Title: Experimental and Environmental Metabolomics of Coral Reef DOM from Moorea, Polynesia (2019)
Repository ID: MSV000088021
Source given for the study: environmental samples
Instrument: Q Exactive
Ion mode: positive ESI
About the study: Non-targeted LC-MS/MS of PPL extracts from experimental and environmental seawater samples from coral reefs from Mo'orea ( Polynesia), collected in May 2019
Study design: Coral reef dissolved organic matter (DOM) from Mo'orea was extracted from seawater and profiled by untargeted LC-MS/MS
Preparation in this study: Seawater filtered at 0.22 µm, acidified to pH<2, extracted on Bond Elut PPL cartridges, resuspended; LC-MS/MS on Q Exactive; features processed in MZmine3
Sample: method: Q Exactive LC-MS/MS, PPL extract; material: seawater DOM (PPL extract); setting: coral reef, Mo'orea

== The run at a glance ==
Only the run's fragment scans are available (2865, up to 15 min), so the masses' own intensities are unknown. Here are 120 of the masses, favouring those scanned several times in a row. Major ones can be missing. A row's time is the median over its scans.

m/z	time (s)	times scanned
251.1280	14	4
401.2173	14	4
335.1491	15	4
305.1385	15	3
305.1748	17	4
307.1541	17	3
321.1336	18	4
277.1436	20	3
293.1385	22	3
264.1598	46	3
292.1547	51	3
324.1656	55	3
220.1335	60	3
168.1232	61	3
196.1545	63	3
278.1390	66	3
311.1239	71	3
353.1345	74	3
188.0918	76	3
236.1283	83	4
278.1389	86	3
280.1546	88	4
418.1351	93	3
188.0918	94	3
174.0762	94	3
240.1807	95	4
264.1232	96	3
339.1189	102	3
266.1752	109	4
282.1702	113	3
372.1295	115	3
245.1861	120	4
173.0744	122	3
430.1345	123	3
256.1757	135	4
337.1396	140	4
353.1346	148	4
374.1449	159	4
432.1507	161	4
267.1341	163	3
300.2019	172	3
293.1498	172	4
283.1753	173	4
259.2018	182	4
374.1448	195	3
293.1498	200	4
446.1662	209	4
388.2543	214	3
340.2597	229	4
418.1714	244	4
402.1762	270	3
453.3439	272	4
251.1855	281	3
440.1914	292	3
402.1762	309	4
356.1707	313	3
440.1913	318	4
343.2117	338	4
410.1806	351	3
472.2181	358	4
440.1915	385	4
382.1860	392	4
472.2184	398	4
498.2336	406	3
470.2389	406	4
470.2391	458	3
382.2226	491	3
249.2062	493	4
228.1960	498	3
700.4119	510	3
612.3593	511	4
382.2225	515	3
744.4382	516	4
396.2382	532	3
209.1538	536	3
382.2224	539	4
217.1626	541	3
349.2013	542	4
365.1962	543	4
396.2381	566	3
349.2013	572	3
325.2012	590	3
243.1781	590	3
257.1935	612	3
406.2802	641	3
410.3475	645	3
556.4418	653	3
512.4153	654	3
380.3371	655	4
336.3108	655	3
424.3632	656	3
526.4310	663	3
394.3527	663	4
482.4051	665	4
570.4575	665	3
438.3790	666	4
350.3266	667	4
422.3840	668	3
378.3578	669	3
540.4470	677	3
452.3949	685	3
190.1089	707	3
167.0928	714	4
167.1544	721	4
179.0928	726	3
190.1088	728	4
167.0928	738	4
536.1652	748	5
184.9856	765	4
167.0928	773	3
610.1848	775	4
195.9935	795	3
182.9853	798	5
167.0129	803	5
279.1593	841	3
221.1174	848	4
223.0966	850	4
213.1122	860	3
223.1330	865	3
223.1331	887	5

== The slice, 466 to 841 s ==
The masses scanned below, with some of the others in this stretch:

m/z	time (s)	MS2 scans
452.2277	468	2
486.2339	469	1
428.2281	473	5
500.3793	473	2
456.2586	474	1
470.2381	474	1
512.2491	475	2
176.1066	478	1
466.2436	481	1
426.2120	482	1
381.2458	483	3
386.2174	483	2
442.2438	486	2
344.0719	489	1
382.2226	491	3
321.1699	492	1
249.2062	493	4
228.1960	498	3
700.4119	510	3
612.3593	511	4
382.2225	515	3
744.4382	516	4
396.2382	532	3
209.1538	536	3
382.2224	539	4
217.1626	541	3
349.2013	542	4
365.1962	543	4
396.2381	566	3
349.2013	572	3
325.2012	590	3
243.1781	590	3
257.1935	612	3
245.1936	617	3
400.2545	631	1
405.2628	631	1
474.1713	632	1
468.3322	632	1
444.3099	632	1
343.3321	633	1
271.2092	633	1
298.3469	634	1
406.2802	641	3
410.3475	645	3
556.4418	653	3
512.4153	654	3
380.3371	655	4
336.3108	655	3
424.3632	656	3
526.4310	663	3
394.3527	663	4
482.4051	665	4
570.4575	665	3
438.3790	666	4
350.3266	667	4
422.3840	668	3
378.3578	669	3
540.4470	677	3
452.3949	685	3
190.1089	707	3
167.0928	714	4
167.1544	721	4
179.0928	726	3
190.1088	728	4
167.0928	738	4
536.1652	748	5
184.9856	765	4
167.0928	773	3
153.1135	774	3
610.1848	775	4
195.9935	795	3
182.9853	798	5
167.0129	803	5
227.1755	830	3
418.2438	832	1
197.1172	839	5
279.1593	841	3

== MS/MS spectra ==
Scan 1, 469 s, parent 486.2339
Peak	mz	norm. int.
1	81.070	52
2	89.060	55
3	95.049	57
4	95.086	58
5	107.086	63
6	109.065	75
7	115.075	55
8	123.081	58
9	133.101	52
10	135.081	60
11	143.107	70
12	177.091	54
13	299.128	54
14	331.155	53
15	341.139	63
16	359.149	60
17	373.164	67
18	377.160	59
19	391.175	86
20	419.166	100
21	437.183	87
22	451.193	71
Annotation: Ion C23H36NO10+, likely [M+NH4]+ of C23H32O10; structure open. Estimated probability 0.96.
Peak assignments: 391.175 = C21H27O7+ | 377.160 = C20H25O7+ | 373.164 = C21H25O6+ | 359.149 = C20H23O6+ | 341.139 = C20H21O5+ | 177.091 = C11H13O2+ | 143.107 = C8H15O2+ | 135.081 = C9H11O+ | 133.101 = C10H13+ | 123.081 = C8H11O+ | 115.075 = C6H11O2+ | 109.065 = C7H9O+ | 107.086 = C8H11+ | 95.086 = C7H11+ | 95.049 = C6H7O+ | 89.060 = C4H9O2+ | 81.070 = C6H9+

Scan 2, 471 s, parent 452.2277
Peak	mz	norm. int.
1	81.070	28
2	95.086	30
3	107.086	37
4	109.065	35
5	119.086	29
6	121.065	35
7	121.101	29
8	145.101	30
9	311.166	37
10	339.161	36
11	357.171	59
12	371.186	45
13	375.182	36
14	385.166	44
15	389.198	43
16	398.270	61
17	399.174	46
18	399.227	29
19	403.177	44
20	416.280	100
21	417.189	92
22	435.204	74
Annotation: Ion C23H34NO8+, likely [M+NH4]+ of C23H30O8; structure open. Estimated probability 0.96.
Peak assignments: 403.177 = C22H27O7+ | 385.166 = C22H25O6+ | 375.182 = C21H27O6+ | 371.186 = C22H27O5+ | 339.161 = C21H23O4+ | 145.101 = C11H13+ | 121.101 = C9H13+ | 121.065 = C8H9O+ | 119.086 = C9H11+ | 109.065 = C7H9O+ | 107.086 = C8H11+ | 95.086 = C7H11+ | 81.070 = C6H9+

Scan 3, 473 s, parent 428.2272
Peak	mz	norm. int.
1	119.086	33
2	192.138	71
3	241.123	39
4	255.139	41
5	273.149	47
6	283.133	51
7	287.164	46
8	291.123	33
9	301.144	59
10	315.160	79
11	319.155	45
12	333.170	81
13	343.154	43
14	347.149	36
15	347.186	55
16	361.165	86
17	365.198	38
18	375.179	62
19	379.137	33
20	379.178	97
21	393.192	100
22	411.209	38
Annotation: The ion is C21H34NO8+. A better scan would help confirm this. Estimated probability 0.94.
Peak assignments: 393.192 = C21H29O7+ | 361.165 = C20H25O6+ | 347.186 = C20H27O5+ | 347.149 = C19H23O6+ | 343.154 = C20H23O5+ | 333.170 = C19H25O5+ | 319.155 = C18H23O5+ | 315.160 = C19H23O4+ | 301.144 = C18H21O4+ | 287.164 = C18H23O3+ | 283.133 = C18H19O3+ | 192.138 = C12H18NO+ | 119.086 = C9H11+

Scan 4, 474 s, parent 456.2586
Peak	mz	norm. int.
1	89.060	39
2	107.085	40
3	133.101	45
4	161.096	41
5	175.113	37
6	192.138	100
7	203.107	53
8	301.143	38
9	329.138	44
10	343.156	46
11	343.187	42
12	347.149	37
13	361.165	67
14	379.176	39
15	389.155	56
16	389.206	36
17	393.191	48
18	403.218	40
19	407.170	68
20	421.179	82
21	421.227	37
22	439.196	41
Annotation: Best ion formula, uncertain: C23H38NO8+. A better scan would help confirm this. Estimated probability 0.89.
Peak assignments: 393.191 = C21H29O7+ | 389.206 = C18H31NO8+• | 379.176 = C20H27O7+ | 361.165 = C20H25O6+ | 203.107 = C13H15O2+ | 192.138 = C12H18NO+ | 175.113 = C12H15O+ | 161.096 = C11H13O+ | 133.101 = C10H13+ | 107.085 = C8H11+ | 89.060 = C4H9O2+

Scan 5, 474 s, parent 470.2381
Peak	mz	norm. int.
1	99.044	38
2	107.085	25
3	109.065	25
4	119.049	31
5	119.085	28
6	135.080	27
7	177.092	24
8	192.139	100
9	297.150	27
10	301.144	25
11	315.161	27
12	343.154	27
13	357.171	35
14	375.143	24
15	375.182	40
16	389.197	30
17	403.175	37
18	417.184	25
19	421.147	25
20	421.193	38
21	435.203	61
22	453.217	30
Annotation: Best ion formula, uncertain: C23H36NO9+. Estimated probability 0.80.
Peak assignments: 435.203 = C23H31O8+ | 403.175 = C22H27O7+ | 389.197 = C22H29O6+ | 343.154 = C20H23O5+ | 192.139 = C12H18NO+ | 177.092 = C11H13O2+ | 135.080 = C9H11O+ | 119.085 = C9H11+ | 119.049 = C8H7O+ | 109.065 = C7H9O+ | 107.085 = C8H11+ | 99.044 = C5H7O2+

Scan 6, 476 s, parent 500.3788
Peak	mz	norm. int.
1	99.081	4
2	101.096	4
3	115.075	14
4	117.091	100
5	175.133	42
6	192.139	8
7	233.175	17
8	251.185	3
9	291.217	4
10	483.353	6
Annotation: Likely PPG (8), CC(O)COC(C)COC(C)COC(C)COC(C)COC(C)COC(C)COC(C)CO (C24H50O9, [M+NH4]+). Estimated probability 0.76. Likely class: Organooxygen compounds.
Ranked candidates for C24H50O9 [M+NH4]+: PPG (8), CC(O)COC(C)COC(C)COC(C)COC(C)COC(C)COC(C)COC(C)CO: 0.76 | OCCCOCCCOCCCOCCCOCCCOCCCOCCCOCCCO: 0.05 | CC(O)COC(C)COC(C)COC(C)COCC(C)OCC(C)OCC(C)OCC(C)O: 0.04 | not listed: 0.15
Peak assignments: 483.353 = C24H51O9+ | 233.175 = C12H25O4+ | 192.139 = C12H18NO+ | 175.133 = C9H19O3+ | 117.091 = C6H13O2+ | 115.075 = C6H11O2+ | 99.081 = C6H11O+

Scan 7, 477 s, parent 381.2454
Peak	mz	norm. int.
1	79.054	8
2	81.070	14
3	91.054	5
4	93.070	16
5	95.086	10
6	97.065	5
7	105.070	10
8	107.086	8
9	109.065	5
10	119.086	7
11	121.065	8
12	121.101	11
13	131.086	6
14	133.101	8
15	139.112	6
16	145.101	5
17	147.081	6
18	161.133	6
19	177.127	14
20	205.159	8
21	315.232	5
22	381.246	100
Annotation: By mass alone: 161.133 C12H17+, 145.101 C11H13+, 139.112 C9H15O+, 133.101 C10H13+, 131.086 C10H11+, 121.101 C9H13+, 121.065 C8H9O+, 119.086 C9H11+, 109.065 C7H9O+, 107.086 C8H11+, 105.070 C8H9+, 97.065 C6H9O+, 95.086 C7H11+, 93.070 C7H9+, 91.054 C7H7+, 81.070 C6H9+, 79.054 C6H7+. Possible markers: 91.054 (benzyl or tropylium). Formula candidates: C22H37O3S+ 0.23.

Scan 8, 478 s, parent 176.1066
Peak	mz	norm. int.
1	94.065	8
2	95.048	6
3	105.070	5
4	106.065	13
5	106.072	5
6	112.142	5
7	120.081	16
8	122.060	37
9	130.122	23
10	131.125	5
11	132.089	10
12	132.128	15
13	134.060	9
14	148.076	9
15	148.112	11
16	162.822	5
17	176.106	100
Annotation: Best ion formula, uncertain: C11H14NO+. A better scan would help confirm this. Estimated probability 0.88.
Peak assignments: 176.106 = precursor | 148.112 = C10H14N+ | 148.076 = C9H10NO+ | 134.060 = C8H8NO+ | 122.060 = C7H8NO+ | 120.081 = C8H10N+ | 106.065 = C7H8N+ | 105.070 = C8H9+ | 94.065 = C6H8N+

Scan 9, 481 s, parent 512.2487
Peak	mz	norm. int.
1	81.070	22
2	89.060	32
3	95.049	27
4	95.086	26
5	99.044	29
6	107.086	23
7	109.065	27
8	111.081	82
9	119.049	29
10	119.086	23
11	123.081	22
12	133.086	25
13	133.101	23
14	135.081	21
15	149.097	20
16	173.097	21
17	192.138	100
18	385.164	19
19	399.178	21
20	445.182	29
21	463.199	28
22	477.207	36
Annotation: Best ion formula, uncertain: C25H38NO10+. Estimated probability 0.83.
Peak assignments: 385.164 = C22H25O6+ | 192.138 = C12H18NO+ | 173.097 = C12H13O+ | 149.097 = C10H13O+ | 135.081 = C9H11O+ | 133.101 = C10H13+ | 133.086 = C6H13O3+ | 123.081 = C8H11O+ | 119.086 = C9H11+ | 119.049 = C8H7O+ | 111.081 = C7H11O+ | 109.065 = C7H9O+ | 107.086 = C8H11+ | 99.044 = C5H7O2+ | 95.086 = C7H11+ | 95.049 = C6H7O+ | 89.060 = C4H9O2+ | 81.070 = C6H9+

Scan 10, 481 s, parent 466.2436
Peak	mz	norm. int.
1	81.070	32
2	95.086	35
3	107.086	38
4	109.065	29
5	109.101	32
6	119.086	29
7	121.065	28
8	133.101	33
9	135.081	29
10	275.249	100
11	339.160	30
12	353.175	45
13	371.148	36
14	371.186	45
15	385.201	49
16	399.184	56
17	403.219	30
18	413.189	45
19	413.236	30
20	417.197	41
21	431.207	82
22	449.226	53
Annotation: The ion is C24H36NO8+. Estimated probability 1.00.
Peak assignments: 431.207 = C24H31O7+ | 385.201 = C23H29O5+ | 371.186 = C22H27O5+ | 371.148 = C21H23O6+ | 353.175 = C22H25O4+ | 339.160 = C21H23O4+ | 135.081 = C9H11O+ | 133.101 = C10H13+ | 121.065 = C8H9O+ | 119.086 = C9H11+ | 109.101 = C8H13+ | 109.065 = C7H9O+ | 107.086 = C8H11+ | 95.086 = C7H11+ | 81.070 = C6H9+

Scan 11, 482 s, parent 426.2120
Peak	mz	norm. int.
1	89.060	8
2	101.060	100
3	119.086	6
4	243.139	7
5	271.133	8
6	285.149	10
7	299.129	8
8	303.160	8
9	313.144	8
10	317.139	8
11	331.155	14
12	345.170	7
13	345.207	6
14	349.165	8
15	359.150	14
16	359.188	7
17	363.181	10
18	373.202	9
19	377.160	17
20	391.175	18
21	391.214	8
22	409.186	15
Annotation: Ion C21H32NO8+, likely [M+NH4]+ of C21H28O8; structure open. Estimated probability 0.89.
Peak assignments: 409.186 = C21H29O8+ | 391.175 = C21H27O7+ | 377.160 = C20H25O7+ | 363.181 = C20H27O6+ | 359.150 = C20H23O6+ | 349.165 = C19H25O6+ | 345.170 = C20H25O5+ | 331.155 = C19H23O5+ | 317.139 = C18H21O5+ | 313.144 = C19H21O4+ | 303.160 = C18H23O4+ | 299.129 = C18H19O4+ | 285.149 = C18H21O3+ | 243.139 = C16H19O2+ | 119.086 = C9H11+ | 101.060 = C5H9O2+ | 89.060 = C4H9O2+

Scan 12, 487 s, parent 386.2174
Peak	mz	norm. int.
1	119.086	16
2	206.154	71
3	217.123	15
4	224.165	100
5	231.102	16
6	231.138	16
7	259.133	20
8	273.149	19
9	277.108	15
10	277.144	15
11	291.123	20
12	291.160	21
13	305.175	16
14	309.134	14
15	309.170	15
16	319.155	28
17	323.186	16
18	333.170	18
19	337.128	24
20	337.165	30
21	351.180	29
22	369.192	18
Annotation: Ion C19H32NO7+, likely [M+H]+ of C19H31NO7; structure open. Estimated probability 0.88.
Peak assignments: 369.192 = C19H29O7+ | 351.180 = C19H27O6+ | 337.165 = C18H25O6+ | 333.170 = C19H25O5+ | 323.186 = C18H27O5+ | 319.155 = C18H23O5+ | 309.170 = C17H25O5+ | 309.134 = C16H21O6+ | 305.175 = C18H25O4+ | 291.160 = C17H23O4+ | 291.123 = C16H19O5+ | 277.144 = C16H21O4+ | 273.149 = C17H21O3+ | 259.133 = C16H19O3+ | 224.165 = C13H22NO2+ | 206.154 = C13H20NO+ | 119.086 = C9H11+

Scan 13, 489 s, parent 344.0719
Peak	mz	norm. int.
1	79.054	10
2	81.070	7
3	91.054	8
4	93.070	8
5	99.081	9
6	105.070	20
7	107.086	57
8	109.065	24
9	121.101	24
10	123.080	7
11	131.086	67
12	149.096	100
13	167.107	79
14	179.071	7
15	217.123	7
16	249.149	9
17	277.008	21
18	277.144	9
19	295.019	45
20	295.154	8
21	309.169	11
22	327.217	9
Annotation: By mass alone: 131.086 C10H11+, 123.080 C8H11O+, 121.101 C9H13+, 109.065 C7H9O+, 107.086 C8H11+, 105.070 C8H9+, 99.081 C6H11O+, 93.070 C7H9+, 91.054 C7H7+, 81.070 C6H9+, 79.054 C6H7+. Formula candidates: C8H20NNaO10P+ 0.09.

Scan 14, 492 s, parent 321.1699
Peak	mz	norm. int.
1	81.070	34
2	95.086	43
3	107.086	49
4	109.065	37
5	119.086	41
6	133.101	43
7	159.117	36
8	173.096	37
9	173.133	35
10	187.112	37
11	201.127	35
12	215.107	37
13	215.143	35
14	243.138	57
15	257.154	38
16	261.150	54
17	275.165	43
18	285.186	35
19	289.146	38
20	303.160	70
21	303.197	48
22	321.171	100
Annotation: Ion C18H25O5+, likely [M+H]+ of C18H24O5; structure open. Estimated probability 0.88.
Peak assignments: 321.171 = precursor | 275.165 = C17H23O3+ | 261.150 = C16H21O3+ | 257.154 = C17H21O2+ | 243.138 = C16H19O2+ | 215.143 = C15H19O+ | 215.107 = C14H15O2+ | 201.127 = C14H17O+ | 187.112 = C13H15O+ | 173.133 = C13H17+ | 173.096 = C12H13O+ | 159.117 = C12H15+ | 133.101 = C10H13+ | 119.086 = C9H11+ | 109.065 = C7H9O+ | 107.086 = C8H11+ | 95.086 = C7H11+ | 81.070 = C6H9+

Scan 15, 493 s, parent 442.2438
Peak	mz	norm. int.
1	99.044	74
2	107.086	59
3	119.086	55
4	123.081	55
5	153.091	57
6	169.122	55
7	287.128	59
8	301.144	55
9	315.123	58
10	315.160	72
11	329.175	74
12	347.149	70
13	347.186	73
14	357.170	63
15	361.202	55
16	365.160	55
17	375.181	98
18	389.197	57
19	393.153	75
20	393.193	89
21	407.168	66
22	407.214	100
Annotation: The ion is C22H36NO8+. Estimated probability 1.00.
Peak assignments: 389.197 = C22H29O6+ | 375.181 = C21H27O6+ | 365.160 = C19H25O7+ | 361.202 = C21H29O5+ | 357.170 = C21H25O5+ | 347.186 = C20H27O5+ | 347.149 = C19H23O6+ | 329.175 = C20H25O4+ | 315.160 = C19H23O4+ | 169.122 = C10H17O2+ | 153.091 = C9H13O2+ | 123.081 = C8H11O+ | 119.086 = C9H11+ | 107.086 = C8H11+ | 99.044 = C5H7O2+

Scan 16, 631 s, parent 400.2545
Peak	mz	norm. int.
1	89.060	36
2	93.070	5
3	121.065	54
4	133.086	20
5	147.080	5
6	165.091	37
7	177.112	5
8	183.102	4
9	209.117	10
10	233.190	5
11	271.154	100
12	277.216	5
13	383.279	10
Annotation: Best ion formula, uncertain: C18H40O7P+. The selected precursor is its M+1 isotope peak. Estimated probability 0.78.

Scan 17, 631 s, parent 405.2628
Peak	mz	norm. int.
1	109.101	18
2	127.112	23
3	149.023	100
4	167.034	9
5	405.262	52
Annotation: By mass alone: 127.112 C8H15O+, 109.101 C8H13+. Formula candidates: C24H37O5+ 0.49.

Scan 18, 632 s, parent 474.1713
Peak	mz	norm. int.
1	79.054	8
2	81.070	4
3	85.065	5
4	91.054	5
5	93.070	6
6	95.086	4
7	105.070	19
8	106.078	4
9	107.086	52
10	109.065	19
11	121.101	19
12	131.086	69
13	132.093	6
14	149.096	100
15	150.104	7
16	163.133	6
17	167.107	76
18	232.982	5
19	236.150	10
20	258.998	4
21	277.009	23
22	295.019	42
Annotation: By mass alone: 167.107 C10H15O2+, 163.133 C8H19O3+, 149.096 C10H13O+, 131.086 C10H11+, 121.101 C9H13+, 109.065 C7H9O+, 107.086 C8H11+, 105.070 C8H9+, 93.070 C7H9+, 91.054 C7H7+, 85.065 C5H9O+, 79.054 C6H7+.

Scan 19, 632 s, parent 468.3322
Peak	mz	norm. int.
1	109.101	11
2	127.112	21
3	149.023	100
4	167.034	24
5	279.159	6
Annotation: Best ion formula, uncertain: C26H46NO6+. Estimated probability 0.69.
Peak assignments: 279.159 = C16H23O4+ | 167.034 = C8H7O4+ | 149.023 = C8H5O3+ | 127.112 = C8H15O+ | 109.101 = C8H13+

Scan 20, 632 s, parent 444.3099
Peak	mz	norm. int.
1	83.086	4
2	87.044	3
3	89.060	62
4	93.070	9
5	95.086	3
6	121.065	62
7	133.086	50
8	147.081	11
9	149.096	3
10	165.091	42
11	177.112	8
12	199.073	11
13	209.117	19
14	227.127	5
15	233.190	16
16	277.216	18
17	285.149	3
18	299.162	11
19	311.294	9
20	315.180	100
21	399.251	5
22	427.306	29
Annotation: Best ion formula, uncertain: C20H47NO7P+. A better scan would help confirm this. Estimated probability 0.76.
Peak assignments: 399.251 = C18H40O7P+ | 299.162 = C12H28O6P+ | 277.216 = C18H29O2+ | 233.190 = C16H25O+ | 227.127 = C12H19O4+ | 209.117 = C12H17O3+ | 199.073 = C6H16O5P+ | 177.112 = C8H17O4+ | 165.091 = C10H13O2+ | 147.081 = C10H11O+ | 133.086 = C6H13O3+ | 121.065 = C8H9O+ | 93.070 = C7H9+ | 89.060 = C4H9O2+

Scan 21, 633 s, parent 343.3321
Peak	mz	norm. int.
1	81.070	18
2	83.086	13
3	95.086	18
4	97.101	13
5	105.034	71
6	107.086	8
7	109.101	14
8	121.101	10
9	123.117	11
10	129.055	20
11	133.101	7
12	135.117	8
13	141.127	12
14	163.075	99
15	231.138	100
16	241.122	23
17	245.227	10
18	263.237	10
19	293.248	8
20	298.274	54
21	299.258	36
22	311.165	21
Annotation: Mass differences fit C2H7N to 298.274. By mass alone: 141.127 C9H17O+, 135.117 C10H15+, 133.101 C10H13+, 129.055 C6H9O3+, 123.117 C9H15+, 121.101 C9H13+, 109.101 C8H13+, 107.086 C8H11+, 97.101 C7H13+, 95.086 C7H11+, 83.086 C6H11+, 81.070 C6H9+.

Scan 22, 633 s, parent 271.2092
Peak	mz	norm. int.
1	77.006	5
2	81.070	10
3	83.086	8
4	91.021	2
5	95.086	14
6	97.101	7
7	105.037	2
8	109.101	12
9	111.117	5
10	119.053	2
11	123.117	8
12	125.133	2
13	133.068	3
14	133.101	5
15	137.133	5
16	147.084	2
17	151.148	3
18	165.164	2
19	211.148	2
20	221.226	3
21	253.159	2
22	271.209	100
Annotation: Ion C16H31OS+, likely [M+H]+ of C16H30OS; structure open. Estimated probability 0.87.
Peak assignments: 271.209 = precursor | 221.226 = C16H29+ | 165.164 = C12H21+ | 151.148 = C11H19+ | 147.084 = C7H15OS+ | 137.133 = C10H17+ | 133.101 = C10H13+ | 133.068 = C6H13OS+ | 125.133 = C9H17+ | 123.117 = C9H15+ | 119.053 = C5H11OS+ | 111.117 = C8H15+ | 109.101 = C8H13+ | 105.037 = C4H9OS+ | 97.101 = C7H13+ | 95.086 = C7H11+ | 91.021 = C3H7OS+ | 83.086 = C6H11+ | 81.070 = C6H9+ | 77.006 = C2H5OS+

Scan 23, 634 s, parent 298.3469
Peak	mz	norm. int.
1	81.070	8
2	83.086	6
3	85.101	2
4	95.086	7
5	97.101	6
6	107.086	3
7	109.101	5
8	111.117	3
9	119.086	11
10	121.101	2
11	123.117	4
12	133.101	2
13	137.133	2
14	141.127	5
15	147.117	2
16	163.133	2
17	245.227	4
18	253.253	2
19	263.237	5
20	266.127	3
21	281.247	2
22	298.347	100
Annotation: Best ion formula, uncertain: C20H44N+.

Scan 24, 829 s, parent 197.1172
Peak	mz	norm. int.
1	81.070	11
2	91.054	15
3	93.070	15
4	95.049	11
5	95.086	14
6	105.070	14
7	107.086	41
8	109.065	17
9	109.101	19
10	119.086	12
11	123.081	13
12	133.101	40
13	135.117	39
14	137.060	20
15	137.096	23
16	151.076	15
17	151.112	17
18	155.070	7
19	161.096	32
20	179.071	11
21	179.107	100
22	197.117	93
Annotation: Level 3: C11H16O3 | [M+H]+ | Loliolide or isomer | CC1(C)CC(O)CC2(C)OC(=O)C=C12.
Peak assignments: 197.117 = precursor | 179.107 = C11H15O2+ | 161.096 = C11H13O+ | 151.112 = C10H15O+ | 151.076 = C9H11O2+ | 137.096 = C9H13O+ | 137.060 = C8H9O2+ | 135.117 = C10H15+ | 133.101 = C10H13+ | 123.081 = C8H11O+ | 119.086 = C9H11+ | 109.101 = C8H13+ | 109.065 = C7H9O+ | 107.086 = C8H11+ | 105.070 = C8H9+ | 95.086 = C7H11+ | 95.049 = C6H7O+ | 93.070 = C7H9+ | 91.054 = C7H7+ | 81.070 = C6H9+

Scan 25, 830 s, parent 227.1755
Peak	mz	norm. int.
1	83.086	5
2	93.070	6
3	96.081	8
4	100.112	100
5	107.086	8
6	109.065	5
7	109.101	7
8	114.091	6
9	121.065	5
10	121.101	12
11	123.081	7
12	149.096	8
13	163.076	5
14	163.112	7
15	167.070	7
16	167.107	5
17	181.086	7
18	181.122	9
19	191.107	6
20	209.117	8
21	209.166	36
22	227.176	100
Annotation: The ion is C12H23N2O2+. Estimated probability 0.96.
Peak assignments: 227.176 = precursor | 209.166 = C12H21N2O+ | 181.122 = C11H17O2+ | 167.107 = C10H15O2+ | 163.112 = C11H15O+ | 149.096 = C10H13O+ | 123.081 = C8H11O+ | 121.101 = C9H13+ | 121.065 = C8H9O+ | 114.091 = C6H12NO+ | 109.101 = C8H13+ | 109.065 = C7H9O+ | 107.086 = C8H11+ | 100.112 = C6H14N+ | 96.081 = C6H10N+ | 93.070 = C7H9+ | 83.086 = C6H11+

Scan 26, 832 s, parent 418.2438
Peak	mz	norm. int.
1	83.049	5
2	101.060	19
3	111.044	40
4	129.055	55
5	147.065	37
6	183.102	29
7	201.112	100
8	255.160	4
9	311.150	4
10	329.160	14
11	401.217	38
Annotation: C20H32O8, [M+NH4]+: (AA-BD)2 cylic or an isomer (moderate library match). C1CCOC(=O)CCCCC(=O)OCCCCOC(=O)CCCCC(=O)OC1.
Peak assignments: 401.217 = C20H33O8+ | 255.160 = C14H23O4+ | 201.112 = C10H17O4+ | 183.102 = C10H15O3+ | 147.065 = C6H11O4+ | 129.055 = C6H9O3+ | 111.044 = C6H7O2+ | 101.060 = C5H9O2+ | 83.049 = C5H7O+

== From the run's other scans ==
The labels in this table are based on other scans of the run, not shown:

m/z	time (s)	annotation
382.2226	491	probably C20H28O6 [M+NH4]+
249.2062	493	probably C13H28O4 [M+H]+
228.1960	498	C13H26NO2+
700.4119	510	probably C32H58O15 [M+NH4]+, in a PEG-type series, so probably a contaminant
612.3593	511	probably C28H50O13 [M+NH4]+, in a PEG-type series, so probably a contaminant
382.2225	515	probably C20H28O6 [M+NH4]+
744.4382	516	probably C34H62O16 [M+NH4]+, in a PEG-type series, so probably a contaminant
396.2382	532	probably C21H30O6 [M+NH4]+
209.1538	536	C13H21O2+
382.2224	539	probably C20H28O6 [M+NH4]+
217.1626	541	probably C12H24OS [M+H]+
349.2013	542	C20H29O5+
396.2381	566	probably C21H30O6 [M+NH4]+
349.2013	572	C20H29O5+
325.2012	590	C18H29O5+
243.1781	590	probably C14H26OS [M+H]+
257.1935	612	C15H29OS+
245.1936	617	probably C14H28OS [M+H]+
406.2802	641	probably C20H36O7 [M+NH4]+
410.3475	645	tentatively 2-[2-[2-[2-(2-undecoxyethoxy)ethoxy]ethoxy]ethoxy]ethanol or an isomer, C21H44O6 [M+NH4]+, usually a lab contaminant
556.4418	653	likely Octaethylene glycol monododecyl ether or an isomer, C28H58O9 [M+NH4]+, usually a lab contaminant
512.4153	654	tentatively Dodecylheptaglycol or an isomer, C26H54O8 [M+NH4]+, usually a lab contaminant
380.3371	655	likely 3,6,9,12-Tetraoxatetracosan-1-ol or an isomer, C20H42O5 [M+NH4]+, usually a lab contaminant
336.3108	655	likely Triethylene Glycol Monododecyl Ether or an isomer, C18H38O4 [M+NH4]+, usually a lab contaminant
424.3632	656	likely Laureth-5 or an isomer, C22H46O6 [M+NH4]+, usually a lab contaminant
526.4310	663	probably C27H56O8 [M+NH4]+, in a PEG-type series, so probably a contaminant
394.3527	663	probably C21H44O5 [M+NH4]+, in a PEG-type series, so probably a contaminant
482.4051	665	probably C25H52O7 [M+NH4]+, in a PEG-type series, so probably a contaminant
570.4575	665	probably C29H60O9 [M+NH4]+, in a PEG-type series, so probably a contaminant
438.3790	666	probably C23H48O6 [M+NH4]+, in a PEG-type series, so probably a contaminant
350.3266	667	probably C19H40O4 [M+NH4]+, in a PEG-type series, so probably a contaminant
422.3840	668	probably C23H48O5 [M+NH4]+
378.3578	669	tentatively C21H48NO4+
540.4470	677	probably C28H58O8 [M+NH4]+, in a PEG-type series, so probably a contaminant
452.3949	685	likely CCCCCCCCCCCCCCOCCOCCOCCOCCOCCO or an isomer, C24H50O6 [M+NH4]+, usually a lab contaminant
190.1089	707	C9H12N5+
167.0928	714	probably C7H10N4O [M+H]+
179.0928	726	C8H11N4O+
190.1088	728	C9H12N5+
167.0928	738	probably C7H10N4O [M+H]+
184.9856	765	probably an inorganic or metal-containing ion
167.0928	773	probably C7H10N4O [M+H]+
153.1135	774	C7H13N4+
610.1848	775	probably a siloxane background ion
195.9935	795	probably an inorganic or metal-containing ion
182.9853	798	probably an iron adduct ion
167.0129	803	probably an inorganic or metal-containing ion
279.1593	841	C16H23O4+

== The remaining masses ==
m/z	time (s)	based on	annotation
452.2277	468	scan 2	probably C23H30O8 [M+NH4]+
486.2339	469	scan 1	probably C23H32O10 [M+NH4]+
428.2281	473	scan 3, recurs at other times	probably C21H34NO8+ (perhaps background, or a peak's tail)
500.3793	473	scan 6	likely PPG (8), C24H50O9 [M+NH4]+, usually a lab contaminant
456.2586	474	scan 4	tentatively C23H38NO8+
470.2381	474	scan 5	tentatively C23H36NO9+
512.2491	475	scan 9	tentatively C25H38NO10+
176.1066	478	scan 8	tentatively C11H14NO+
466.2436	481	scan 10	C24H36NO8+
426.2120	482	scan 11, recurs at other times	probably C21H28O8 [M+NH4]+ (perhaps background, or a peak's tail)
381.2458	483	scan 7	unlabelled
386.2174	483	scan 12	probably C19H31NO7 [M+H]+
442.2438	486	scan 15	C22H36NO8+
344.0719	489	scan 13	unlabelled
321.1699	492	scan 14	probably C18H24O5 [M+H]+
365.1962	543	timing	probably [M+H]+ of the molecule that gives 382.2224 (C20H28O6)
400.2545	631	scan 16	perhaps an isotope peak of C18H40O7P+
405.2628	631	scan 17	unlabelled
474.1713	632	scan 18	unlabelled
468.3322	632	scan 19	tentatively C26H46NO6+
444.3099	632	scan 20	tentatively C20H47NO7P+
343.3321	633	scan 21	unlabelled
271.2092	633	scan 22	probably C16H30OS [M+H]+
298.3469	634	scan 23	tentatively C20H44N+
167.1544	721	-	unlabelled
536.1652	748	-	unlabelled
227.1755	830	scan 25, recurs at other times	C12H23N2O2+ (perhaps background, or a peak's tail)
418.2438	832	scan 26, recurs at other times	tentatively (AA-BD)2 cylic or an isomer, C20H32O8 [M+NH4]+, usually a lab contaminant (perhaps background, or a peak's tail)
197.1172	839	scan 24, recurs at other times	tentatively Loliolide or an isomer, C11H16O3 [M+H]+ (perhaps background, or a peak's tail)

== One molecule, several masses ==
- At 539 s, 2 masses probably come from one molecule, C20H28O6: 382.2224 [M+NH4]+ and 365.1962 [M+H]+.